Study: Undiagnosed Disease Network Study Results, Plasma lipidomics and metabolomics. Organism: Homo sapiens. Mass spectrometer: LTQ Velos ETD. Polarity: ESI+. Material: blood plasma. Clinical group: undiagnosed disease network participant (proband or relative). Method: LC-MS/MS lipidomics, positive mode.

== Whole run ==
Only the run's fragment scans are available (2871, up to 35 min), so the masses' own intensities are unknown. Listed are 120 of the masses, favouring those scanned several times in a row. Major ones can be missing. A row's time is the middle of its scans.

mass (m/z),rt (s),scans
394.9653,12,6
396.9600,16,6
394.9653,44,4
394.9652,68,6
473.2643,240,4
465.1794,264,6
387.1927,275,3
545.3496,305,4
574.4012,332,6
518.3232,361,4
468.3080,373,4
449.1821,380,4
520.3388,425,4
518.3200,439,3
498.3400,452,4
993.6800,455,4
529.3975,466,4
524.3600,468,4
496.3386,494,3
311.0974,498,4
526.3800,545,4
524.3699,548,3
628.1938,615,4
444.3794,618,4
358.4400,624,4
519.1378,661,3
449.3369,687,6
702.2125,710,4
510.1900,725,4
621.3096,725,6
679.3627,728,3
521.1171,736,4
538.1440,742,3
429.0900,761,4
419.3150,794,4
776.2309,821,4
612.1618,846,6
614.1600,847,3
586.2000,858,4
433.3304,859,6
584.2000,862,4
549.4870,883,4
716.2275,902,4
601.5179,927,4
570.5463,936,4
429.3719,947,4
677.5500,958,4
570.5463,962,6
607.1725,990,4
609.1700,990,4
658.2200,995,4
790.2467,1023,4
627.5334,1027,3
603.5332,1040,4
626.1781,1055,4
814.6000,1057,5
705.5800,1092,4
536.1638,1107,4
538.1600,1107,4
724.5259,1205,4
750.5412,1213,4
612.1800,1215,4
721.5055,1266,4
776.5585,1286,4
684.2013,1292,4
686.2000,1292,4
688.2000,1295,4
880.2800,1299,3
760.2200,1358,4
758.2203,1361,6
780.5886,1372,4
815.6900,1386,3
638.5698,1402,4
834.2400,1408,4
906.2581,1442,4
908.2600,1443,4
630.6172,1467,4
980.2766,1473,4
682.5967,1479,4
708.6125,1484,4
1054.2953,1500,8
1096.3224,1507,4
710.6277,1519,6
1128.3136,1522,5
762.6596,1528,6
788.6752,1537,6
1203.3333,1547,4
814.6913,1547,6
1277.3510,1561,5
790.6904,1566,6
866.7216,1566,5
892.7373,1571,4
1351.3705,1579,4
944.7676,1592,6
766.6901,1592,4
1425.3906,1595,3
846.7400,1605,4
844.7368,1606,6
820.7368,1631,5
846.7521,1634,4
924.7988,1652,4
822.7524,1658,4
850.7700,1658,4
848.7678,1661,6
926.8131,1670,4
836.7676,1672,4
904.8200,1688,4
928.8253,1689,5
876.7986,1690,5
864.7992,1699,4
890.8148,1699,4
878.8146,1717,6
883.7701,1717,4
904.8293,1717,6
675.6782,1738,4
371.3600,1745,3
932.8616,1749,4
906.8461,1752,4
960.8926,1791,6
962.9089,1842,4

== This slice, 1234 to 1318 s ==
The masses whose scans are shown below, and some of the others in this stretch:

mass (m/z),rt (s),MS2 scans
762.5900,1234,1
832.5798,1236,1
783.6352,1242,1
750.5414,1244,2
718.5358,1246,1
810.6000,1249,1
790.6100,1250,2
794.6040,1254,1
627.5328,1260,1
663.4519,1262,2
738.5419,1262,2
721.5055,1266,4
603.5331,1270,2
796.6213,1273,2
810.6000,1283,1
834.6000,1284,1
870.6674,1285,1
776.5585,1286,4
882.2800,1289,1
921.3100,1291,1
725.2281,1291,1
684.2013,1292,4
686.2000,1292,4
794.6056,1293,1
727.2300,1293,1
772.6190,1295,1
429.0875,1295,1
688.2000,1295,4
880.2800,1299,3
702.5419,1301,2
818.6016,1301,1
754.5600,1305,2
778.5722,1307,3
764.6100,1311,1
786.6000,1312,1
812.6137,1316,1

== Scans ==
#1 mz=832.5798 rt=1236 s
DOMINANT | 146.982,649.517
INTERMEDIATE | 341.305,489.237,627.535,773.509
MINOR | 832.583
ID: A weak lead: PC 38:4, C46H84NO8P, [M+Na]+. Confidence 0.50.
Assigned peaks: 146.982 = C2H5NaO4P+; 341.305 = C21H41O3+; 489.237 = C25H39NaO6P+; 627.535 = C41H71O4+; 773.509 = C43H75NaO8P+ (loss of C3H9N); 832.583 = precursor

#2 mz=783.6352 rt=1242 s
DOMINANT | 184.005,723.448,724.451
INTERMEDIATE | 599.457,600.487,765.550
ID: Best ion formula, uncertain: C45H88N2O6P+. This scan alone may not settle the call.

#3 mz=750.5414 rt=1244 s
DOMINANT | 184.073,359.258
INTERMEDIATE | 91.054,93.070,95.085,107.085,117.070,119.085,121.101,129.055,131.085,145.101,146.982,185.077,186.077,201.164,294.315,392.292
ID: Best ion formula, uncertain: C43H77NO7P+. Confidence 0.82. Class: Glycerophospholipids.
Assigned peaks: 91.054 = C7H7+; 93.070 = C7H9+; 95.085 = C7H11+; 107.085 = C8H11+; 117.070 = C9H9+; 119.085 = C9H11+; 121.101 = C9H13+; 129.055 = C6H9O3+; 131.085 = C10H11+; 145.101 = C11H13+; 184.073 = C5H15NO4P+; 201.164 = C15H21+; 294.315 = C20H40N+; 359.258 = C23H35O3+; 392.292 = C20H43NO4P+

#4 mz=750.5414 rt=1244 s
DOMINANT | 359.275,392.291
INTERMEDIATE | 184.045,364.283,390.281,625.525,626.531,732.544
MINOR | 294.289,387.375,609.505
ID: Composition C43H77NO7P+; not identified further. Confidence 0.95. Class: Glycerophospholipids. This scan alone may not settle the call.
Assigned peaks: 392.291 = C20H43NO4P+

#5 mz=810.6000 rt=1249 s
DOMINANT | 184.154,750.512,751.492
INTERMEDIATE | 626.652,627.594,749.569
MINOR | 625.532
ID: Best ion formula, uncertain: C46H85NO8P+. Some main peaks are unassigned, so the spectrum may be mixed.

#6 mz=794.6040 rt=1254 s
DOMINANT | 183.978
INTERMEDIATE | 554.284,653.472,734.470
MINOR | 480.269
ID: Best ion formula, uncertain: C46H85NO7P+. Another ion of the same compound would help confirm this.

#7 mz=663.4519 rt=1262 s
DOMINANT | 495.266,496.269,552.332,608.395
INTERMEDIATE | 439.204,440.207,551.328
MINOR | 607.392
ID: Likely Tris(2,4-di-tert-butylphenyl)phosphate, CC(C)(C)c1ccc(OP(=O)(Oc2ccc(C(C)(C)C)cc2C(C)(C)C)Oc2ccc(C(C)(C)C)cc2C(C)(C)C)c(C(C)(C)C)c1 (C42H63O4P, [M+H]+).

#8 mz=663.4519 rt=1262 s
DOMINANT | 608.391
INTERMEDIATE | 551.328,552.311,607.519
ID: Composition C42H64O4P+; not identified further. This scan alone may not settle the call. Some main peaks are unassigned, so the spectrum may be mixed.

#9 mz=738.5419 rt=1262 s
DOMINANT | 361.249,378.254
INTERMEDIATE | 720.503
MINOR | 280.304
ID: Composition C42H77NO7P+; not identified further. Confidence 0.97. Class: Glycerophospholipids. This scan alone may not settle the call.
Assigned peaks: 361.249 = C19H38O4P+

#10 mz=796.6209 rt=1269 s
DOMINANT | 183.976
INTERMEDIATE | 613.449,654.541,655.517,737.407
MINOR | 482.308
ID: Best ion formula, uncertain: C46H87NO7P+. Confidence 0.83.
Assigned peaks: 654.541 = C35H77NO7P+

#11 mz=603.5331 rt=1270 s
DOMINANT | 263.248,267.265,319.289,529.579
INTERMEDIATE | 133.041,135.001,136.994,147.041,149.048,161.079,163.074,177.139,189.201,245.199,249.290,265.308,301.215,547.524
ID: Best ion formula, uncertain: C39H71O4+. This scan alone may not settle the call. Some main peaks are unassigned, so the spectrum may be mixed.

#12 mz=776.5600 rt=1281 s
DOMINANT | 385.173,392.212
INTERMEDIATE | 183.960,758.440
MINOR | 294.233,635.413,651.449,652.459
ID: Composition C45H79NO7P+; not identified further. Confidence 0.97. Class: Glycerophospholipids. This scan alone may not settle the call.
Assigned peaks: 392.212 = C22H33O4P+•

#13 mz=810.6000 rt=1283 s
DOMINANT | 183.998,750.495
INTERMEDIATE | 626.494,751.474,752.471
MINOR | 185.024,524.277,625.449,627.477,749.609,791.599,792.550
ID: Composition C46H85NO8P+; not identified further. This scan alone may not settle the call. Some main peaks are unassigned, so the spectrum may be mixed.

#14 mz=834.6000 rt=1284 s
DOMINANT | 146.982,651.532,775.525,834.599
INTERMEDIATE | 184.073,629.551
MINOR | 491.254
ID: Best ion formula, uncertain: C46H86NNaO8P+. Confidence 0.59. Class: Glycerophospholipids.
Assigned peaks: 146.982 = C2H5NaO4P+; 629.551 = C41H73O4+; 775.525 = C43H77NaO8P+ (loss of C3H9N); 834.599 = precursor

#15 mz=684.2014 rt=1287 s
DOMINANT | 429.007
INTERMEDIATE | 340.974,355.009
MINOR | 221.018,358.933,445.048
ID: Reads as siloxane background ion. This scan alone may not settle the call. Confidence 0.93.

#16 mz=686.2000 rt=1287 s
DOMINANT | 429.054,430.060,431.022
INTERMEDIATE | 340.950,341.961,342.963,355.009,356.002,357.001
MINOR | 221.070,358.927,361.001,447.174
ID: Reads as siloxane background ion. This scan alone may not settle the call. Confidence 0.93.

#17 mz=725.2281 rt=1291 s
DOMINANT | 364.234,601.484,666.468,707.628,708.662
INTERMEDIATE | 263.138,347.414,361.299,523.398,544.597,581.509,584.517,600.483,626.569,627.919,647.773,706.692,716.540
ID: Best ion formula, uncertain: C33H41O18+. This scan alone may not settle the call. Some main peaks are unassigned, so the spectrum may be mixed.

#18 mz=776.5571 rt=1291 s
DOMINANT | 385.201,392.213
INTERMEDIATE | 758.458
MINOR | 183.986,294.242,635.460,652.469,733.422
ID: Composition C45H79NO7P+; not identified further. Confidence 0.98. Class: Glycerophospholipids. This scan alone may not settle the call.

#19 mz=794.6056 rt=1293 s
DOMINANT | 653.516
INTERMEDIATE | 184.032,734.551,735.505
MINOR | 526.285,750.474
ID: Likely formula C46H84NO7P ([M+H]+, ion C46H85NO7P+). Confidence 0.82. Class: Glycerophospholipids. This scan alone may not settle the call.
Assigned peaks: 653.516 = C38H72NO5P+•; 734.551 = C43H77NO6P+ (loss of C3H8O)

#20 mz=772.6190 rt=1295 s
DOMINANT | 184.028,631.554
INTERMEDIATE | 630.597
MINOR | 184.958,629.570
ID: A weak lead: PC O-36:2, C44H86NO7P, [M+H]+. Confidence 0.60.
Assigned peaks: 184.028 = C8H9O3P+•; 630.597 = C38H81NO3P+; 631.554 = C40H73NO4+•

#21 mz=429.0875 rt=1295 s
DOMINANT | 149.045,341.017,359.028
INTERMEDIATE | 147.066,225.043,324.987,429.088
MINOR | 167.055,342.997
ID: Reads as siloxane background ion. Confidence 0.95.

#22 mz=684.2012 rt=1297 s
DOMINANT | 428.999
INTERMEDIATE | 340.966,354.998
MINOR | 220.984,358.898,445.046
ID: Reads as siloxane background ion. This scan alone may not settle the call. Confidence 0.93.

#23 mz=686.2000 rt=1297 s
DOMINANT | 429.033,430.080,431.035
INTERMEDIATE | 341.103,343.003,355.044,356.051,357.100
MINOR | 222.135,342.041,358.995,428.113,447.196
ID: Reads as siloxane background ion. This scan alone may not settle the call. Confidence 0.93.

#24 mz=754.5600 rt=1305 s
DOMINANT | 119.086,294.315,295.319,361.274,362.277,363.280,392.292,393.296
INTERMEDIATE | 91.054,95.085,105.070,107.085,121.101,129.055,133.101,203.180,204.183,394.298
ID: Low-mass fragments fit 133.101 C10H13+, 129.055 C6H9O3+, 121.101 C9H13+, 119.086 C9H11+, 107.085 C8H11+, 105.070 C8H9+, 95.085 C7H11+, 91.054 C7H7+. Often a marker: 91.054 (benzyl or tropylium); isomers are possible.

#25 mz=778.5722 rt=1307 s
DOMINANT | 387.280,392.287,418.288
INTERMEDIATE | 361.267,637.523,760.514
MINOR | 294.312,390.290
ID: Best ion formula, uncertain: C45H81NO7P+. This scan alone may not settle the call.

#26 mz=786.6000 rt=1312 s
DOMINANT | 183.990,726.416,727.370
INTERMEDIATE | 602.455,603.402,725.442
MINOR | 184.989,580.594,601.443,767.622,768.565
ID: Best ion formula, uncertain: C44H85NO8P+. This scan alone may not settle the call. Some main peaks are unassigned, so the spectrum may be mixed.

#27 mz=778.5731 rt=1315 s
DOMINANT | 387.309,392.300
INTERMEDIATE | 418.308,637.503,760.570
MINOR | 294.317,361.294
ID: Composition C45H81NO7P+; not identified further. This scan alone may not settle the call.

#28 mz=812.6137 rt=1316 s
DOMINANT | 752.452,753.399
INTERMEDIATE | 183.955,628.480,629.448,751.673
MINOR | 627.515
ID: Composition C46H87NO8P+; not identified further. This scan alone may not settle the call. Some main peaks are unassigned, so the spectrum may be mixed.

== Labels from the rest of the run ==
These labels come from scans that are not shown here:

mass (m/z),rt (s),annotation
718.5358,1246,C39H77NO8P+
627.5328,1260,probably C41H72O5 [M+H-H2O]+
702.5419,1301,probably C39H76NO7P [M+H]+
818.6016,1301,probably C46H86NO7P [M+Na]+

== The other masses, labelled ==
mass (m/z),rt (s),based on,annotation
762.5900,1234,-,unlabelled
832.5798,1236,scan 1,"tentatively PC 38:4, C46H84NO8P [M+Na]+"
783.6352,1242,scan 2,tentatively C45H88N2O6P+
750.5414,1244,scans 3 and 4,tentatively C43H77NO7P+
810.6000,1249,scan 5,tentatively C46H85NO8P+ (the spectrum may be mixed)
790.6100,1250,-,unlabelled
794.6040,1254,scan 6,tentatively C46H85NO7P+
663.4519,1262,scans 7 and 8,"likely Tris(2,4-di-tert-butylphenyl)phosphate, C42H63O4P [M+H]+, usually a lab contaminant"
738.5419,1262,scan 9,probably C42H77NO7P+
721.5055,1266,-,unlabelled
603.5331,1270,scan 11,tentatively C39H71O4+ (the spectrum may be mixed)
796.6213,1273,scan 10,tentatively C46H87NO7P+
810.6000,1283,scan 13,probably C46H85NO8P+ (the spectrum may be mixed)
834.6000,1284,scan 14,tentatively C46H86NNaO8P+
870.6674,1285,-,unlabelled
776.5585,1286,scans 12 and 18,probably C45H79NO7P+
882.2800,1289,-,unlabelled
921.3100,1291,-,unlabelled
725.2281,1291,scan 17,tentatively C33H41O18+ (the spectrum may be mixed)
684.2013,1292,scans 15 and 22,probably a siloxane background ion
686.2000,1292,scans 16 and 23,probably a siloxane background ion
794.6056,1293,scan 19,probably C46H84NO7P [M+H]+
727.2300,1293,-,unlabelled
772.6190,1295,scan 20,"tentatively PC O-36:2, C44H86NO7P [M+H]+"
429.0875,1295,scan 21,probably a siloxane background ion
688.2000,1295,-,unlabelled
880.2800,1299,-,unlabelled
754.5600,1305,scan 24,unlabelled
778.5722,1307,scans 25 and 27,tentatively C45H81NO7P+
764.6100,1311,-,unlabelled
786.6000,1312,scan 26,tentatively C44H85NO8P+ (the spectrum may be mixed)
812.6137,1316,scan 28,probably C46H87NO8P+ (the spectrum may be mixed)